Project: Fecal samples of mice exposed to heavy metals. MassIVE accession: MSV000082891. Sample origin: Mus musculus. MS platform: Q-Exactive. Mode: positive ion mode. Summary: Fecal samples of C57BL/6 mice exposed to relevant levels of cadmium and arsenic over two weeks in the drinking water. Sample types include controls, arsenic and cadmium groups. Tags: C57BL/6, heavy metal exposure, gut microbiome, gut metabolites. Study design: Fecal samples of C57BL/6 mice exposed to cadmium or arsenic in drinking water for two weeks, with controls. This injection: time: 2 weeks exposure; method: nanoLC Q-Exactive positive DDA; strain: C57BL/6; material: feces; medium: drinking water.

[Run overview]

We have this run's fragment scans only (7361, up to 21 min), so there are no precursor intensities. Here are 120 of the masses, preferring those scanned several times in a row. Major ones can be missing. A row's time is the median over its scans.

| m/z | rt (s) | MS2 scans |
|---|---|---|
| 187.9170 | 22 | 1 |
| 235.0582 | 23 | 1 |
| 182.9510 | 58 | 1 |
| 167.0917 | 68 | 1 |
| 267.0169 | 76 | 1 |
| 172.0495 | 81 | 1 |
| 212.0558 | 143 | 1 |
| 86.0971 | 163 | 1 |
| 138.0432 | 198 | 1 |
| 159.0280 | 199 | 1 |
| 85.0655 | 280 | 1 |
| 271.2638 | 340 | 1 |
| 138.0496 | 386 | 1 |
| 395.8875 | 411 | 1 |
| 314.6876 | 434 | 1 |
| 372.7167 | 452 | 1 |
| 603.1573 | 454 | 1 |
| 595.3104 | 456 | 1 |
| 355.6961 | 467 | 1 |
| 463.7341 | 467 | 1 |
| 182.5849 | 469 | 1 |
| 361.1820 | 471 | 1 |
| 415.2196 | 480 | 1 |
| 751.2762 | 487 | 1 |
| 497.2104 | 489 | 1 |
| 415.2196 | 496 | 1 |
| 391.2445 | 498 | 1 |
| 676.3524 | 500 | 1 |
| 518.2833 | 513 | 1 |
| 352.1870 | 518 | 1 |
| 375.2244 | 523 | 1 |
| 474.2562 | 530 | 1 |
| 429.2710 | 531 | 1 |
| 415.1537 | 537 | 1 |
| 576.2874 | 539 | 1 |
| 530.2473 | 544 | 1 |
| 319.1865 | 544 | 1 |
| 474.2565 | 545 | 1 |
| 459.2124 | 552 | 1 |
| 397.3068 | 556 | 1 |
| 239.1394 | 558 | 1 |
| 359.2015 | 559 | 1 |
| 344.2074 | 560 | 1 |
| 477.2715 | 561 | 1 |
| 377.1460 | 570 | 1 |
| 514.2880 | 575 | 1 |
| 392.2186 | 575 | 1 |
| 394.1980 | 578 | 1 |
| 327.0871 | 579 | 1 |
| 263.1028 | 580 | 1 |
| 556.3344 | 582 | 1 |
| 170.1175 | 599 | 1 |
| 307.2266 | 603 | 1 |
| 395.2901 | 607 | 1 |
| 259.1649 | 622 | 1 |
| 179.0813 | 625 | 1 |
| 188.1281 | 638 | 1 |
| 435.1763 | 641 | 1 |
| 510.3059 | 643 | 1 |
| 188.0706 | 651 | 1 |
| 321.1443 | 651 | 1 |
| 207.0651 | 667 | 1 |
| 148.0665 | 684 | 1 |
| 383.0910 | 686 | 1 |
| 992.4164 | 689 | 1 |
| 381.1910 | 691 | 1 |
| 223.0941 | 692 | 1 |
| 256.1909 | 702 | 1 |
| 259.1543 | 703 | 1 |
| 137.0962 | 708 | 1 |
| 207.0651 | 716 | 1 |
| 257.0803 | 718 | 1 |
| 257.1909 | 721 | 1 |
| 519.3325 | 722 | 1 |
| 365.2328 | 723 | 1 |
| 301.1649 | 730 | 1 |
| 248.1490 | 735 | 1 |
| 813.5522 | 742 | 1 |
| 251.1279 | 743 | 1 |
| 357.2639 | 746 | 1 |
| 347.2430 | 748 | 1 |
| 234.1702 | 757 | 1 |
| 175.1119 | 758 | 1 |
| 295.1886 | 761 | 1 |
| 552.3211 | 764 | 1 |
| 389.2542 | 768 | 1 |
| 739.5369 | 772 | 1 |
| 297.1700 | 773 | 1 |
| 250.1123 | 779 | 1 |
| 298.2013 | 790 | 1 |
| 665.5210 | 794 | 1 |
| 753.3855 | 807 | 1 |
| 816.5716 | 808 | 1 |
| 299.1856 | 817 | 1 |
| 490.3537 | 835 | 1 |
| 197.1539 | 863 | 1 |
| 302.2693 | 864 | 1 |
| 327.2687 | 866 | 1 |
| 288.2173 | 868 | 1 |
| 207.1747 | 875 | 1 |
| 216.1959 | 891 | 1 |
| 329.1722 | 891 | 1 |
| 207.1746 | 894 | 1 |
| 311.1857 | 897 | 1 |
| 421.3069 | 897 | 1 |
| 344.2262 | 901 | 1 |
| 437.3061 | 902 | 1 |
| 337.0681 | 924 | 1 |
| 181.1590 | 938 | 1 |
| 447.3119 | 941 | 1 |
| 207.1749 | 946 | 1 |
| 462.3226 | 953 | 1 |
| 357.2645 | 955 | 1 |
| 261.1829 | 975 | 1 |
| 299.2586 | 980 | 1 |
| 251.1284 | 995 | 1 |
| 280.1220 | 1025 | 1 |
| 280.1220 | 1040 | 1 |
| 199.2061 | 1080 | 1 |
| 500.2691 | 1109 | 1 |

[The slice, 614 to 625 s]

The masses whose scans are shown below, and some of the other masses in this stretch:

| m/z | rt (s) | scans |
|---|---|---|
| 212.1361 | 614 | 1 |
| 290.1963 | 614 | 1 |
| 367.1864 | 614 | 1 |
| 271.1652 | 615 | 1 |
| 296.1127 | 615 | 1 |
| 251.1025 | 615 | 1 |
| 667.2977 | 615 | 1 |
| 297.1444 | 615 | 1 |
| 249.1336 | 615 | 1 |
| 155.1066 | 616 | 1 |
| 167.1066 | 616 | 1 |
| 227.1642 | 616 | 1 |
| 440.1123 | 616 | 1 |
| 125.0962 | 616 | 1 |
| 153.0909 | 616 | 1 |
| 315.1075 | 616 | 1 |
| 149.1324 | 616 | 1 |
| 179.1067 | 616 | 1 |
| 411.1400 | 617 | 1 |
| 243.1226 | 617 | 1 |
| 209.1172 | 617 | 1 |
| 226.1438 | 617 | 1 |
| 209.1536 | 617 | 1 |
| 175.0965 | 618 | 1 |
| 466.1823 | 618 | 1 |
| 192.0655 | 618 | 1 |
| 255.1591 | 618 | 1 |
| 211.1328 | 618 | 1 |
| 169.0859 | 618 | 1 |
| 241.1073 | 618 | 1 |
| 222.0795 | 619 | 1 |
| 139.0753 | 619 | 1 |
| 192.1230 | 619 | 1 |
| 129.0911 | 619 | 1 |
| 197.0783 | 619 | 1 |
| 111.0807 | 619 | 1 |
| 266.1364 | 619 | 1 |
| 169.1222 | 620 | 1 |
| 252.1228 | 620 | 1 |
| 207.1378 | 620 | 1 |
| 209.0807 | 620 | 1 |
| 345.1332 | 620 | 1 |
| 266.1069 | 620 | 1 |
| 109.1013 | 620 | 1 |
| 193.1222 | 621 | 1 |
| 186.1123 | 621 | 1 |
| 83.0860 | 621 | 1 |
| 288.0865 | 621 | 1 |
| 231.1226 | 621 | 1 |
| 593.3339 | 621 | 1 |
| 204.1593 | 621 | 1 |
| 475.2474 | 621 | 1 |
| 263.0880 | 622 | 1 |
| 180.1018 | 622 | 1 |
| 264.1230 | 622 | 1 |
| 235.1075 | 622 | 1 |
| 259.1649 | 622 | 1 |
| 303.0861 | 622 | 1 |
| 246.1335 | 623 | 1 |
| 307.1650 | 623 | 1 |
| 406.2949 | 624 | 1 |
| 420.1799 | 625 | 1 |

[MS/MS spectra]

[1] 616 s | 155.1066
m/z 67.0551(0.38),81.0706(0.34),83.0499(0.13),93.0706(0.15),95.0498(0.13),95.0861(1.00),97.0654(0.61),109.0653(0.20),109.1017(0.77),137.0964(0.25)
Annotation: Likely formula C9H14O2 ([M+H]+, ion C9H15O2+). (p = 0.82).
Peak assignments:
67.0551 C5H7+ (C4H8O2 lost)
81.0706 C6H9+ (C3H6O2 lost)
83.0499 C5H7O+ (C4H8O lost)
93.0706 C7H9+ (C2H6O2 lost)
95.0498 C6H7O+ (C3H8O lost)
95.0861 C7H11+ (C2H4O2 lost)
97.0654 C6H9O+ (C3H6O lost)
109.0653 C7H9O+ (C2H6O lost)
109.1017 C8H13+ (CH2O2 lost)
137.0964 C9H13O+ (H2O lost)
Possible structures for C9H14O2 [M+H]+ (probability):
5-pent-1-enyloxolan-2-one, CCCC=CC1CCC(=O)O1 0.21
something else 0.79

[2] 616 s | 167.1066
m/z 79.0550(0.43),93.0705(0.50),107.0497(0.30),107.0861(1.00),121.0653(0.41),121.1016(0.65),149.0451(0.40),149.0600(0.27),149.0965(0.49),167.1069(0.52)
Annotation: Composition C10H15O2+; not identified further. Possibly formed in the source. (p = 1.00).
Peak assignments:
79.0550 C6H7+ (C4H8O2 lost)
93.0705 C7H9+ (C3H6O2 lost)
107.0497 C7H7O+ (C3H8O lost)
107.0861 C8H11+ (C2H4O2 lost)
121.0653 C8H9O+ (C2H6O lost)
121.1016 C9H13+ (CH2O2 lost)
149.0965 C10H13O+ (H2O lost)
167.1069 C10H15O2+ precursor

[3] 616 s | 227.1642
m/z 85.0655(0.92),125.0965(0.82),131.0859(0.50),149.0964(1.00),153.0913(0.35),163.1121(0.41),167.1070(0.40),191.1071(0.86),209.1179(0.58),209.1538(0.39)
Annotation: Likely formula C13H22O3 ([M+H]+, ion C13H23O3+). (p = 0.95).
Peak assignments:
85.0655 C5H9O+
125.0965 C8H13O+
131.0859 C10H11+
149.0964 C10H13O+
153.0913 C9H13O2+ (C4H10O lost)
163.1121 C11H15O+
167.1070 C10H15O2+ (C3H8O lost)
209.1538 C13H21O2+ (H2O lost)

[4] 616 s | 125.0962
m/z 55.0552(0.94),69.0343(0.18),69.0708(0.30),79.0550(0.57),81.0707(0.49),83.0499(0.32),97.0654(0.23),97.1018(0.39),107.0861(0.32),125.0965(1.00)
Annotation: Composition C8H13O+; not identified further. (p = 1.00).
Peak assignments:
55.0552 C4H7+ (C4H6O lost)
69.0343 C4H5O+ (C4H8 lost)
69.0708 C5H9+ (C3H4O lost)
79.0550 C6H7+ (C2H6O lost)
81.0707 C6H9+ (C2H4O lost)
83.0499 C5H7O+ (C3H6 lost)
97.0654 C6H9O+ (C2H4 lost)
97.1018 C7H13+ (CO lost)
107.0861 C8H11+ (H2O lost)
125.0965 C8H13O+ precursor

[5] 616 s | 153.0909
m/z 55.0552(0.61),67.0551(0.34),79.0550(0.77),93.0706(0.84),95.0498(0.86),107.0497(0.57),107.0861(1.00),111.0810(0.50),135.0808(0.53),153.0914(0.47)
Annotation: Composition C9H13O2+; not identified further. (p = 1.00).
Peak assignments:
55.0552 C4H7+ (C5H6O2 lost)
67.0551 C5H7+ (C4H6O2 lost)
79.0550 C6H7+ (C3H6O2 lost)
93.0706 C7H9+ (C2H4O2 lost)
95.0498 C6H7O+ (C3H6O lost)
107.0497 C7H7O+ (C2H6O lost)
107.0861 C8H11+ (CH2O2 lost)
111.0810 C7H11O+ (C2H2O lost)
135.0808 C9H11O+ (H2O lost)
153.0914 C9H13O2+ precursor

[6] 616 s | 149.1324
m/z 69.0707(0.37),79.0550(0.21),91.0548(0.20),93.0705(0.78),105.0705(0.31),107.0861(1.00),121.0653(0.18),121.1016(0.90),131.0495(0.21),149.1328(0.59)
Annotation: Composition C11H17+; not identified further. (p = 1.00).
Peak assignments:
69.0707 C5H9+ (C6H8 lost)
79.0550 C6H7+ (C5H10 lost)
91.0548 C7H7+ (C4H10 lost)
93.0705 C7H9+ (C4H8 lost)
105.0705 C8H9+ (C3H8 lost)
107.0861 C8H11+ (C3H6 lost)
121.1016 C9H13+ (C2H4 lost)
149.1328 C11H17+ precursor

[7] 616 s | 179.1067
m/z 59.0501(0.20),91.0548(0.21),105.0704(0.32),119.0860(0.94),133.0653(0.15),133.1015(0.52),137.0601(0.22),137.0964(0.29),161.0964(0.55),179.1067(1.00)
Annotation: Composition C11H15O2+; not identified further. (p = 1.00).
Peak assignments:
59.0501 C3H7O+
91.0548 C7H7+ (C4H8O2 lost)
105.0704 C8H9+ (C3H6O2 lost)
119.0860 C9H11+ (C2H4O2 lost)
133.0653 C9H9O+ (C2H6O lost)
133.1015 C10H13+ (CH2O2 lost)
137.0601 C8H9O2+ (C3H6 lost)
137.0964 C9H13O+ (C2H2O lost)
161.0964 C11H13O+ (H2O lost)
179.1067 C11H15O2+ precursor

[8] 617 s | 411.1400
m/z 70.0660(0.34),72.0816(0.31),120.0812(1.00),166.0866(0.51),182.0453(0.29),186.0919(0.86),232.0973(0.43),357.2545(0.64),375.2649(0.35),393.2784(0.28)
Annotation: By mass alone: 120.0812 C8H10N+, 72.0816 C4H10N+, 70.0660 C4H8N+. Often a marker: 120.0812 (phenylalanine immonium), 70.0660 (proline immonium); isomers are possible. Formula: undetermined. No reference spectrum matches.

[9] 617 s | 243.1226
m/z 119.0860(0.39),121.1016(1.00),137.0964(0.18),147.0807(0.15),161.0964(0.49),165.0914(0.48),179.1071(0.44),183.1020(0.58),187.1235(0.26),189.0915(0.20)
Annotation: Likely formula C12H18O5 ([M+H]+, ion C12H19O5+). (p = 0.79).
Peak assignments:
119.0860 C9H11+
121.1016 C9H13+
137.0964 C9H13O+
147.0807 C10H11O+
161.0964 C11H13O+
165.0914 C10H13O2+ (C2H6O3 lost)
179.1071 C11H15O2+ (CH2O2 + H2O lost)
183.1020 C10H15O3+ (C2H4O2 lost)
189.0915 C12H13O2+ (3 H2O lost)

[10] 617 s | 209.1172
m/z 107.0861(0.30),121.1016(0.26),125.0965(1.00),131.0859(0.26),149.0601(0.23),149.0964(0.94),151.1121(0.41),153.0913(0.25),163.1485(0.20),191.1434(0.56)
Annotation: Composition C12H17O3+; not identified further. (p = 1.00).
Peak assignments:
107.0861 C8H11+
121.1016 C9H13+ (C3H4O3 lost)
125.0965 C8H13O+ (C4H4O2 lost)
131.0859 C10H11+ (C2H6O3 lost)
149.0601 C9H9O2+ (C3H8O lost)
149.0964 C10H13O+ (C2H4O2 lost)
151.1121 C10H15O+ (C2H2O2 lost)
153.0913 C9H13O2+ (C3H4O lost)

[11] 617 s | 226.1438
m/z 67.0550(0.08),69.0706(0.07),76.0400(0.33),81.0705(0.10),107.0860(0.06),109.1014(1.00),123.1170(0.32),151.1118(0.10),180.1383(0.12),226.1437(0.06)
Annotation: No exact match. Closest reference: *N=CC(=O)O with * = one 8:1 acyl chain ([M+H]+ 198.1125), shifted by +28.0313 (+C2H4). 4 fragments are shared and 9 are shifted. That gives C12H19NO3 ([M+H]+). Treat the relationship as a lead only.
Peak assignments:
67.0550 C5H7+
76.0400 C2H6NO2+
81.0705 C6H9+
107.0860 C8H11+
109.1014 C8H13+
123.1170 C9H15+
151.1118 C10H15O+ (C2H5NO2 lost)
180.1383 C11H18NO+ (CH2O2 lost)
226.1437 C12H20NO3+ precursor

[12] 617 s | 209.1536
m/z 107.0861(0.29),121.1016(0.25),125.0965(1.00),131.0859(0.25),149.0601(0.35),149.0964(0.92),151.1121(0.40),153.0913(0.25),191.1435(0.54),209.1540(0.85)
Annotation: Composition C13H21O2+; not identified further. (p = 1.00).
Peak assignments:
107.0861 C8H11+
121.1016 C9H13+ (C4H8O2 lost)
125.0965 C8H13O+ (C5H8O lost)
131.0859 C10H11+
149.0964 C10H13O+ (C3H8O lost)
151.1121 C10H15O+ (C3H6O lost)
153.0913 C9H13O2+ (C4H8 lost)
191.1435 C13H19O+ (H2O lost)
209.1540 C13H21O2+ precursor

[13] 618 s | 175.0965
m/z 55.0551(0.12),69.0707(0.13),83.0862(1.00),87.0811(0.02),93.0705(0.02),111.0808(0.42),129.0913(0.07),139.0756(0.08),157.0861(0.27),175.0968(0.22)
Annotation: [M+H]+, C8H14O4, O=C(O)CCCCCCC(=O)O, Suberic acid [level 2].
Peak assignments:
55.0551 C4H7+
69.0707 C5H9+
83.0862 C6H11+ (C2H4O4 lost)
87.0811 C5H11O+ (C3H4O3 lost)
93.0705 C7H9+
111.0808 C7H11O+ (CH2O2 + H2O lost)
129.0913 C7H13O2+ (CH2O2 lost)
139.0756 C8H11O2+ (2 H2O lost)
157.0861 C8H13O3+ (H2O lost)
175.0968 C8H15O4+ precursor

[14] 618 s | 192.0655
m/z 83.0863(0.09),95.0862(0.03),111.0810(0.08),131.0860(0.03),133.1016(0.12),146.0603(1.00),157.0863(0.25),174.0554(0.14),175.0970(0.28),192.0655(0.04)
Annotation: Likely formula C10H9NO3 ([M+H]+, ion C10H10NO3+). (p = 0.93).
Peak assignments:
146.0603 C9H8NO+ (CH2O2 lost)
174.0554 C10H8NO2+ (H2O lost)
192.0655 C10H10NO3+ precursor

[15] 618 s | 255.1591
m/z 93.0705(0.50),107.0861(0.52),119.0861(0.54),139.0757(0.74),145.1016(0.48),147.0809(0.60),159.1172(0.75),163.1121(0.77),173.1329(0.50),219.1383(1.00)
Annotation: Precursor ion composition C14H23O4+; no structure assigned.
Peak assignments:
93.0705 C7H9+
107.0861 C8H11+
119.0861 C9H11+
139.0757 C8H11O2+
145.1016 C11H13+
159.1172 C12H15+
163.1121 C11H15O+ (C3H8O3 lost)
173.1329 C13H17+
219.1383 C14H19O2+ (2 H2O lost)

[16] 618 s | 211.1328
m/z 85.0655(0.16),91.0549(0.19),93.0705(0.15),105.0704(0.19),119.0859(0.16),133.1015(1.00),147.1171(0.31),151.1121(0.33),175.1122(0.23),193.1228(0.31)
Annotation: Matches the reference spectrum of Jasmonic acid. Formula C12H18O3, ion [M+H]+, structure C(=CCC1C(=O)CCC1CC(=O)O)CC. (Lipids and lipid-like molecules > Fatty Acyls).
Peak assignments:
85.0655 C5H9O+
91.0549 C7H7+
93.0705 C7H9+
105.0704 C8H9+
119.0859 C9H11+ (C3H8O3 lost)
133.1015 C10H13+ (C2H6O3 lost)
147.1171 C11H15+ (CH2O2 + H2O lost)
151.1121 C10H15O+ from *C1CCC(=O)C1CC=CCC
175.1122 C12H15O+ (2 H2O lost)
193.1228 C12H17O2+ (H2O lost)

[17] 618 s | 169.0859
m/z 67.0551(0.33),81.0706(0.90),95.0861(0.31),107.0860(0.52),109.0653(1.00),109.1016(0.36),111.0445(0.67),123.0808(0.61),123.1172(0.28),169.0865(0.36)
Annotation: Composition C9H13O3+; not identified further. Possibly formed in the source. (p = 1.00).
Peak assignments:
67.0551 C5H7+
81.0706 C6H9+ (C3H4O3 lost)
95.0861 C7H11+ (C2H2O3 lost)
107.0860 C8H11+ (CH2O3 lost)
109.0653 C7H9O+ (C2H4O2 lost)
111.0445 C6H7O2+ (C3H6O lost)
123.0808 C8H11O+ (CH2O2 lost)
169.0865 C9H13O3+ precursor

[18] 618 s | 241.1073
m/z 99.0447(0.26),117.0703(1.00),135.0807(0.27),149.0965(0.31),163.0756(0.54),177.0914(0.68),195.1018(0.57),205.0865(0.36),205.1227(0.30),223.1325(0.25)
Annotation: Likely formula C12H16O5 ([M+H]+, ion C12H17O5+). (p = 0.91).
Peak assignments:
99.0447 C5H7O2+
117.0703 C9H9+
135.0807 C9H11O+
149.0965 C10H13O+ (C2H4O4 lost)
163.0756 C10H11O2+ (C2H6O3 lost)
177.0914 C11H13O2+ (CH2O2 + H2O lost)
195.1018 C11H15O3+ (CH2O2 lost)
205.0865 C12H13O3+ (2 H2O lost)
Possible structures for C12H16O5 [M+H]+ (probability):
2-carboxyethyl-5-furanpentanoic acid, O=C(O)CCCCc1ccc(CCC(=O)O)o1 0.18
3-methyl-5-carboxypropyl-2-furanpropanoic acid, Cc1cc(CCCC(=O)O)oc1CCC(=O)O 0.04
something else 0.78

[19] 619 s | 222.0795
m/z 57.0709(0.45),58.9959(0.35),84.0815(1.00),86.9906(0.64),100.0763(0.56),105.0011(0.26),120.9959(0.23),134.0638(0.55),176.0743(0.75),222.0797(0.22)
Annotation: Likely formula C8H15NO4S ([M+H]+, ion C8H16NO4S+). (p = 0.91).
Peak assignments:
57.0709 C4H9+
58.9959 C2H3S+
84.0815 C5H10N+
86.9906 C3H3OS+
100.0763 C5H10NO+
105.0011 C3H5O2S+
120.9959 C3H5O3S+
134.0638 C5H12NOS+ (C3H4O3 lost)
176.0743 C7H14NO2S+ (CH2O2 lost)
222.0797 C8H16NO4S+ precursor

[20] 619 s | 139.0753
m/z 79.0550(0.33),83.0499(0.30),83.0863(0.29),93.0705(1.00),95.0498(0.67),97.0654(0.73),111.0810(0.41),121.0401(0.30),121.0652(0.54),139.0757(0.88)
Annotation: Composition C8H11O2+; not identified further. (p = 1.00).
Peak assignments:
79.0550 C6H7+ (C2H4O2 lost)
83.0499 C5H7O+ (C3H4O lost)
83.0863 C6H11+ (C2O2 lost)
93.0705 C7H9+ (CH2O2 lost)
95.0498 C6H7O+ (C2H4O lost)
97.0654 C6H9O+ (C2H2O lost)
111.0810 C7H11O+ (CO lost)
121.0652 C8H9O+ (H2O lost)
139.0757 C8H11O2+ precursor

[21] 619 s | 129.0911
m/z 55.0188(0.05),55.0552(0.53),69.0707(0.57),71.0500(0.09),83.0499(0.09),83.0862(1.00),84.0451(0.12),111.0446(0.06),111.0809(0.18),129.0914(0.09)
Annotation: Likely formula C7H12O2 ([M+H]+, ion C7H13O2+). (p = 0.90).
Peak assignments:
55.0188 C3H3O+ (C4H10O lost)
55.0552 C4H7+ (C3H6O2 lost)
69.0707 C5H9+ (C2H4O2 lost)
71.0500 C4H7O+ (C3H6O lost)
83.0499 C5H7O+ (C2H6O lost)
83.0862 C6H11+ (CH2O2 lost)
111.0809 C7H11O+ (H2O lost)
129.0914 C7H13O2+ precursor

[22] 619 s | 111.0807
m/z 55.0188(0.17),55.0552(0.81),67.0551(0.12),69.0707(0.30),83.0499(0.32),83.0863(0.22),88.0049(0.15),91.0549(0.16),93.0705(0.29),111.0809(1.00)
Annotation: Composition C7H11O+; not identified further. Possibly formed in the source. (p = 0.93).
Peak assignments:
55.0188 C3H3O+ (C4H8 lost)
55.0552 C4H7+ (C3H4O lost)
67.0551 C5H7+ (C2H4O lost)
69.0707 C5H9+ (C2H2O lost)
83.0499 C5H7O+ (C2H4 lost)
83.0863 C6H11+ (CO lost)
93.0705 C7H9+ (H2O lost)
111.0809 C7H11O+ precursor

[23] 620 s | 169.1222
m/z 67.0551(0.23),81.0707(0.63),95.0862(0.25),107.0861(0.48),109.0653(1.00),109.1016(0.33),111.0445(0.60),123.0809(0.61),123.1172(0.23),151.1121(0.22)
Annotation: Composition C10H17O2+; not identified further. (p = 1.00).
Peak assignments:
67.0551 C5H7+
81.0707 C6H9+ (C4H8O2 lost)
95.0862 C7H11+ (C3H6O2 lost)
107.0861 C8H11+ (C2H6O2 lost)
109.0653 C7H9O+ (C3H8O lost)
109.1016 C8H13+ (C2H4O2 lost)
111.0445 C6H7O2+ (C4H10 lost)
123.0809 C8H11O+ (C2H6O lost)
123.1172 C9H15+ (CH2O2 lost)
151.1121 C10H15O+ (H2O lost)

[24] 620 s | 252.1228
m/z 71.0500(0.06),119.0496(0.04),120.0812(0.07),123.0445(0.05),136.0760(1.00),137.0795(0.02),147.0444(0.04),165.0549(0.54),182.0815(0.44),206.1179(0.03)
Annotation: Level 2: Tyr-C4:0 | C13H17NO4 | [M+H]+ | CCCC(=O)NC(Cc1ccc(O)cc1)C(=O)O.
Peak assignments:
71.0500 C4H7O+ from *C(=O)CCC
119.0496 C8H7O+
120.0812 C8H10N+ phenylalanine immonium
123.0445 C7H7O2+
136.0760 C8H10NO+ tyrosine immonium
147.0444 C9H7O2+
165.0549 C9H9O3+ from *C(Cc1ccc(O)cc1)C(=O)O
182.0815 C9H12NO3+ from *NC(Cc1ccc(O)cc1)C(=O)O
206.1179 C12H16NO2+ (CH2O2 lost)

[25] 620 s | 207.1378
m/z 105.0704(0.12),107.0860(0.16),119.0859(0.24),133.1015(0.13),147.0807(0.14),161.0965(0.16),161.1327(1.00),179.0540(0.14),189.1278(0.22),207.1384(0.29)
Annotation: Composition C13H19O2+; not identified further. (p = 1.00).
Peak assignments:
105.0704 C8H9+
107.0860 C8H11+
119.0859 C9H11+ (C4H8O2 lost)
133.1015 C10H13+ (C3H6O2 lost)
147.0807 C10H11O+ (C3H8O lost)
161.0965 C11H13O+ (C2H6O lost)
161.1327 C12H17+ (CH2O2 lost)
189.1278 C13H17O+ (H2O lost)
207.1384 C13H19O2+ precursor

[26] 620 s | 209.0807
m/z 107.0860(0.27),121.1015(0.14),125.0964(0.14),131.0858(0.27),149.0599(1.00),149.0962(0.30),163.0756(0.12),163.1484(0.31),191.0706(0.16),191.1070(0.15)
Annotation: Composition C11H13O4+; not identified further. (p = 1.00).
Peak assignments:
107.0860 C8H11+
121.1015 C9H13+ (C2O4 lost)
125.0964 C8H13O+ (C3O3 lost)
131.0858 C10H11+ (CH2O4 lost)
149.0599 C9H9O2+ (C2H4O2 lost)
163.0756 C10H11O2+ (CH2O2 lost)
191.0706 C11H11O3+ (H2O lost)

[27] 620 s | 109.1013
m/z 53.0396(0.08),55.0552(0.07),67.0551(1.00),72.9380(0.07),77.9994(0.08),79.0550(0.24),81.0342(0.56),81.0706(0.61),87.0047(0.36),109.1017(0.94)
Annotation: Composition C8H13+; not identified further. (p = 1.00).
Peak assignments:
53.0396 C4H5+ (C4H8 lost)
55.0552 C4H7+ (C4H6 lost)
67.0551 C5H7+ (C3H6 lost)
79.0550 C6H7+ (C2H6 lost)
81.0706 C6H9+ (C2H4 lost)
109.1017 C8H13+ precursor

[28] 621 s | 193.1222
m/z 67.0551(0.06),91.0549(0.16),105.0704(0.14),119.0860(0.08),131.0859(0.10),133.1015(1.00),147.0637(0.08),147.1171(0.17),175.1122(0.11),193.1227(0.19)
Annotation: Composition C12H17O2+; not identified further. (p = 1.00).
Peak assignments:
67.0551 C5H7+
91.0549 C7H7+
105.0704 C8H9+ (C4H8O2 lost)
119.0860 C9H11+ (C3H6O2 lost)
131.0859 C10H11+ (C2H6O2 lost)
133.1015 C10H13+ (C2H4O2 lost)
147.1171 C11H15+ (CH2O2 lost)
175.1122 C12H15O+ (H2O lost)
193.1227 C12H17O2+ precursor

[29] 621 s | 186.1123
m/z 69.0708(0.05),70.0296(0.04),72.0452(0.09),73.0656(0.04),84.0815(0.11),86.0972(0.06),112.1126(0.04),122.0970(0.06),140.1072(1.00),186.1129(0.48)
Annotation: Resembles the [M+H]+ spectrum of 2-methyl-2-(piperidin-1-yl)propanoic acid (CC(C)(C(=O)O)N1CCCCC1, m/z 172.1332); the precursor differs by +O -H2. 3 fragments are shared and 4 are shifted. Likely C9H15NO3, observed as [M+H]+. The formula is firmer than the structure.
Peak assignments:
69.0708 C5H9+
70.0296 C3H4NO+
72.0452 C3H6NO+
84.0815 C5H10N+
86.0972 C5H12N+
140.1072 C8H14NO+ (CH2O2 lost)
186.1129 C9H16NO3+ precursor

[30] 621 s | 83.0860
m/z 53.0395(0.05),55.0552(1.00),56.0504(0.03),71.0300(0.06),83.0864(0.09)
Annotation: Composition C6H11+; not identified further. (p = 1.00).
Peak assignments:
53.0395 C4H5+ (C2H6 lost)
55.0552 C4H7+ (C2H4 lost)
83.0864 C6H11+ precursor

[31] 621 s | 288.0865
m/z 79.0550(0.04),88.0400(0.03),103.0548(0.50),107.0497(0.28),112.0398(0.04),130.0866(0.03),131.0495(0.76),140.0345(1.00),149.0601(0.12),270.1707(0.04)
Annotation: Likely formula C15H13NO5 ([M+H]+, ion C15H14NO5+). (p = 0.94).
Peak assignments:
79.0550 C6H7+
103.0548 C8H7+
107.0497 C7H7O+
131.0495 C9H7O+
140.0345 C6H6NO3+
149.0601 C9H9O2+
Possible structures for C15H13NO5 [M+H]+ (probability):
O=C(OC(Cc1ccccc1)C(=O)O)c1cccnc1O (in silico) 0.17
O=C(O)c1ccc(=O)n(C(Cc2ccccc2)C(=O)O)c1 0.10
something else 0.73

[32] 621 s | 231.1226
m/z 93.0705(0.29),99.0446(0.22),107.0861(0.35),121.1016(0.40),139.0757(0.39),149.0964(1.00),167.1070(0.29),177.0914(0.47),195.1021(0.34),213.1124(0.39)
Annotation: Likely formula C11H18O5 ([M+H]+, ion C11H19O5+). (p = 0.86).
Peak assignments:
93.0705 C7H9+
99.0446 C5H7O2+
107.0861 C8H11+
121.1016 C9H13+
139.0757 C8H11O2+ (C3H8O3 lost)
149.0964 C10H13O+
167.1070 C10H15O2+ (CH2O2 + H2O lost)
177.0914 C11H13O2+ (3 H2O lost)
195.1021 C11H15O3+ (2 H2O lost)
213.1124 C11H17O4+ (H2O lost)

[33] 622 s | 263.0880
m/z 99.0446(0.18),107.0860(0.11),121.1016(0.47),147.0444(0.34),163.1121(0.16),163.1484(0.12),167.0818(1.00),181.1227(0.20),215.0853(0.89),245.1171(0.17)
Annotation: Best ion formula, uncertain: C12H16NaO5+. This ion alone may not settle the call.

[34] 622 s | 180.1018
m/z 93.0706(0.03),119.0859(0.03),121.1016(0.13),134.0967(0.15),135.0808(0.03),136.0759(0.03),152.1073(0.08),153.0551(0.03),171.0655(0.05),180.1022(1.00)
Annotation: Likely formula C10H13NO2 ([M+H]+, ion C10H14NO2+). (p = 0.85).
Peak assignments:
93.0706 C7H9+ (C3H5NO2 lost)
119.0859 C9H11+ (CH3NO2 lost)
121.1016 C9H13+ (CHNO2 lost)
134.0967 C9H12N+ (CH2O2 lost)
135.0808 C9H11O+ (CH3NO lost)
136.0759 C8H10NO+ (C2H4O lost)
152.1073 C9H14NO+ (CO lost)
180.1022 C10H14NO2+ precursor

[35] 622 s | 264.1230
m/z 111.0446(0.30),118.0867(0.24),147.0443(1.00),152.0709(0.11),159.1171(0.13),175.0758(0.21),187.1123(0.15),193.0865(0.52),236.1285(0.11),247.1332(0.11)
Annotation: Best ion formula, uncertain: C14H18NO4+. (p = 0.56).
Peak assignments:
111.0446 C6H7O2+
118.0867 C5H12NO2+
147.0443 C9H7O2+
152.0709 C8H10NO2+
159.1171 C12H15+
175.0758 C11H11O2+ (C3H7NO2 lost)
187.1123 C13H15O+ (CH3NO3 lost)
193.0865 C11H13O3+ (C3H5NO lost)
236.1285 C13H18NO3+ (CO lost)

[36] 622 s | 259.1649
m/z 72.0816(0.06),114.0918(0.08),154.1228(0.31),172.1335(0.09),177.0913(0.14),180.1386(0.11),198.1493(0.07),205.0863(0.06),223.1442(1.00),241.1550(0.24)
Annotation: Likely formula C12H22N2O4 ([M+H]+, ion C12H23N2O4+). (p = 0.88). Class: Fatty Acyls.
Peak assignments:
72.0816 C4H10N+
114.0918 C6H12NO+
154.1228 C9H16NO+
172.1335 C9H18NO2+ (C3H5NO2 lost)
177.0913 C11H13O2+
180.1386 C11H18NO+ (CH5NO3 lost)
198.1493 C11H20NO2+ (CH3NO2 lost)
223.1442 C12H19N2O2+ (2 H2O lost)
241.1550 C12H21N2O3+ (H2O lost)

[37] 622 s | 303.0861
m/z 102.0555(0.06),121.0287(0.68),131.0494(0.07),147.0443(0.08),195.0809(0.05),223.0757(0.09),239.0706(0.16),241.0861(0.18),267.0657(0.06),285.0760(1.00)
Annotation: Likely formula C16H14O6 ([M+H]+, ion C16H15O6+). (p = 0.86).
Peak assignments:
121.0287 C7H5O2+
131.0494 C9H7O+
147.0443 C9H7O2+
195.0809 C14H11O+
223.0757 C15H11O2+ (CH4O4 lost)
239.0706 C15H11O3+ (CH2O2 + H2O lost)
241.0861 C15H13O3+ (CH2O3 lost)
267.0657 C16H11O4+ (2 H2O lost)
285.0760 C16H13O5+ (H2O lost)

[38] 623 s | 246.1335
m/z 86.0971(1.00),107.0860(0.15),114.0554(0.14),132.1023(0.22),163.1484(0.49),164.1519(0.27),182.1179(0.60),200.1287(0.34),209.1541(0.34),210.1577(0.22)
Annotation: Likely formula C11H19NO5 ([M+H]+, ion C11H20NO5+). (p = 0.98).
Peak assignments:
86.0971 C5H12N+
107.0860 C8H11+
114.0554 C5H8NO2+
132.1023 C6H14NO2+
182.1179 C10H16NO2+ (CH2O2 + H2O lost)
200.1287 C10H18NO3+ (CH2O2 lost)

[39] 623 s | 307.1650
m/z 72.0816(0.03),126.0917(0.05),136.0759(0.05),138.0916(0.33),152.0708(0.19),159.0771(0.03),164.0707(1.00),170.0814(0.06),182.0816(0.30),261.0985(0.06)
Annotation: Composition C16H23N2O4+; not identified further. (p = 0.99).
Peak assignments:
126.0917 C7H12NO+
136.0759 C8H10NO+
138.0916 C8H12NO+
152.0708 C8H10NO2+
164.0707 C9H10NO2+
170.0814 C8H12NO3+
182.0816 C9H12NO3+

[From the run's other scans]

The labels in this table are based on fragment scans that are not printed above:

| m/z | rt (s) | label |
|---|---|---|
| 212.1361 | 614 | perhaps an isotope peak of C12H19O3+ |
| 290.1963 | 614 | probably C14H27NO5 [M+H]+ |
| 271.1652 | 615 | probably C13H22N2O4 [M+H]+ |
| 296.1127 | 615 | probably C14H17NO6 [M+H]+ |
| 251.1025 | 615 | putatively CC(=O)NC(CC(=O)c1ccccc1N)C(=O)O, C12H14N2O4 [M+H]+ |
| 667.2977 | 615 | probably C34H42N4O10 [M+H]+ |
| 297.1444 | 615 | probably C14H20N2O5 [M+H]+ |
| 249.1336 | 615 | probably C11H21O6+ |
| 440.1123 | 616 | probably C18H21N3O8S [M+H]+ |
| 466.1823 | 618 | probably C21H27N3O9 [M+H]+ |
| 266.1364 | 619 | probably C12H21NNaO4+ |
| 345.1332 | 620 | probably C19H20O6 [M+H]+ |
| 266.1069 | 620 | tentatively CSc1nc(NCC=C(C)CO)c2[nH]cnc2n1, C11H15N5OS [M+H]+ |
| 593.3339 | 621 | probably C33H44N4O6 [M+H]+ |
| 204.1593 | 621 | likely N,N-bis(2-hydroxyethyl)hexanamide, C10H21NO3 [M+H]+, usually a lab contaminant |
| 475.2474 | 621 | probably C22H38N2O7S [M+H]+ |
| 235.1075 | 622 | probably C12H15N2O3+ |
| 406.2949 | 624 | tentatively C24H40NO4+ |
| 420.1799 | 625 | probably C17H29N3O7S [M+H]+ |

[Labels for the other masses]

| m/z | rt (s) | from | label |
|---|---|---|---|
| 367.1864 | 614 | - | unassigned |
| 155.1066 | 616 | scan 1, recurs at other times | probably C9H14O2 [M+H]+ (perhaps background, or a peak's tail) |
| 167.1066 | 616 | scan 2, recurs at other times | C10H15O2+ (perhaps background, or a peak's tail) |
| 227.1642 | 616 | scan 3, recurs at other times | probably C13H22O3 [M+H]+ (perhaps background, or a peak's tail) |
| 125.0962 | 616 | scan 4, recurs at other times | C8H13O+ (perhaps background, or a peak's tail) |
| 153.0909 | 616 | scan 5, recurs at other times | C9H13O2+ (perhaps background, or a peak's tail) |
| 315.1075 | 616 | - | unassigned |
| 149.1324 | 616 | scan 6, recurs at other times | C11H17+ (perhaps background, or a peak's tail) |
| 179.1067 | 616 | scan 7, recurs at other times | C11H15O2+ (perhaps background, or a peak's tail) |
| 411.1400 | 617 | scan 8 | unassigned |
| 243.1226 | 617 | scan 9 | probably C12H18O5 [M+H]+ |
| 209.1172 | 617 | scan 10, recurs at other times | C12H17O3+ (perhaps background, or a peak's tail) |
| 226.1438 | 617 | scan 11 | probably C12H19NO3 [M+H]+ |
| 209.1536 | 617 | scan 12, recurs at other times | C13H21O2+ (perhaps background, or a peak's tail) |
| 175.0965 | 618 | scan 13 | putatively Suberic acid, C8H14O4 [M+H]+ |
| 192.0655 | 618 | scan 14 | probably C10H9NO3 [M+H]+ |
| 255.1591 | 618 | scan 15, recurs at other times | C14H23O4+ (perhaps background, or a peak's tail) |
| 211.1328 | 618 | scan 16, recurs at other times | putatively Jasmonic acid, C12H18O3 [M+H]+ (perhaps background, or a peak's tail) |
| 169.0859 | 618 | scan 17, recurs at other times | C9H13O3+ (perhaps background, or a peak's tail) |
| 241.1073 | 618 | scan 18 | probably C12H16O5 [M+H]+ |
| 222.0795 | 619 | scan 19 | probably C8H15NO4S [M+H]+ |
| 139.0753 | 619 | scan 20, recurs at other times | C8H11O2+ (perhaps background, or a peak's tail) |
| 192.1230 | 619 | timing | probably [M+NH4]+ of the molecule that gives 175.0965 (putatively Suberic acid) |
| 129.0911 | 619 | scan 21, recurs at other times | probably C7H12O2 [M+H]+ (perhaps background, or a peak's tail) |
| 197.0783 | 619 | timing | probably [M+Na]+ of the molecule that gives 175.0965 (putatively Suberic acid) |
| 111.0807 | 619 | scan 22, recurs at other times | C7H11O+ (perhaps background, or a peak's tail) |
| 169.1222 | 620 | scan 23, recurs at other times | C10H17O2+ (perhaps background, or a peak's tail) |
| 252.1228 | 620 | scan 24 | putatively Tyr-C4:0, C13H17NO4 [M+H]+ |
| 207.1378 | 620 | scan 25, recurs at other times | C13H19O2+ (perhaps background, or a peak's tail) |
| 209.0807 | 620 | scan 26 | C11H13O4+ |
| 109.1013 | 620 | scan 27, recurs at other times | C8H13+ (perhaps background, or a peak's tail) |
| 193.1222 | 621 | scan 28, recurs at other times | C12H17O2+ (perhaps background, or a peak's tail) |
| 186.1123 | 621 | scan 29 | probably C9H15NO3 [M+H]+ |
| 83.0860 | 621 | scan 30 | C6H11+ |
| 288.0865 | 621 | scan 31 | probably C15H13NO5 [M+H]+ |
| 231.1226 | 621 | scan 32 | probably C11H18O5 [M+H]+ |
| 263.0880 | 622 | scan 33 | tentatively C12H16NaO5+ |
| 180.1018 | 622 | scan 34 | probably C10H13NO2 [M+H]+ |
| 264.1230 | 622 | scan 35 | tentatively C14H18NO4+ |
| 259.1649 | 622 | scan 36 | probably C12H22N2O4 [M+H]+ |
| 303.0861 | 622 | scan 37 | probably C16H14O6 [M+H]+ |
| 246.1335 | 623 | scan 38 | probably C11H19NO5 [M+H]+ |
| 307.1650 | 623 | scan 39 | C16H23N2O4+ |

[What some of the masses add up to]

- At 618 s, 3 masses probably come from one molecule, putatively Suberic acid (C8H14O4): 175.0965 [M+H]+, 197.0783 [M+Na]+ and 192.1230 [M+NH4]+.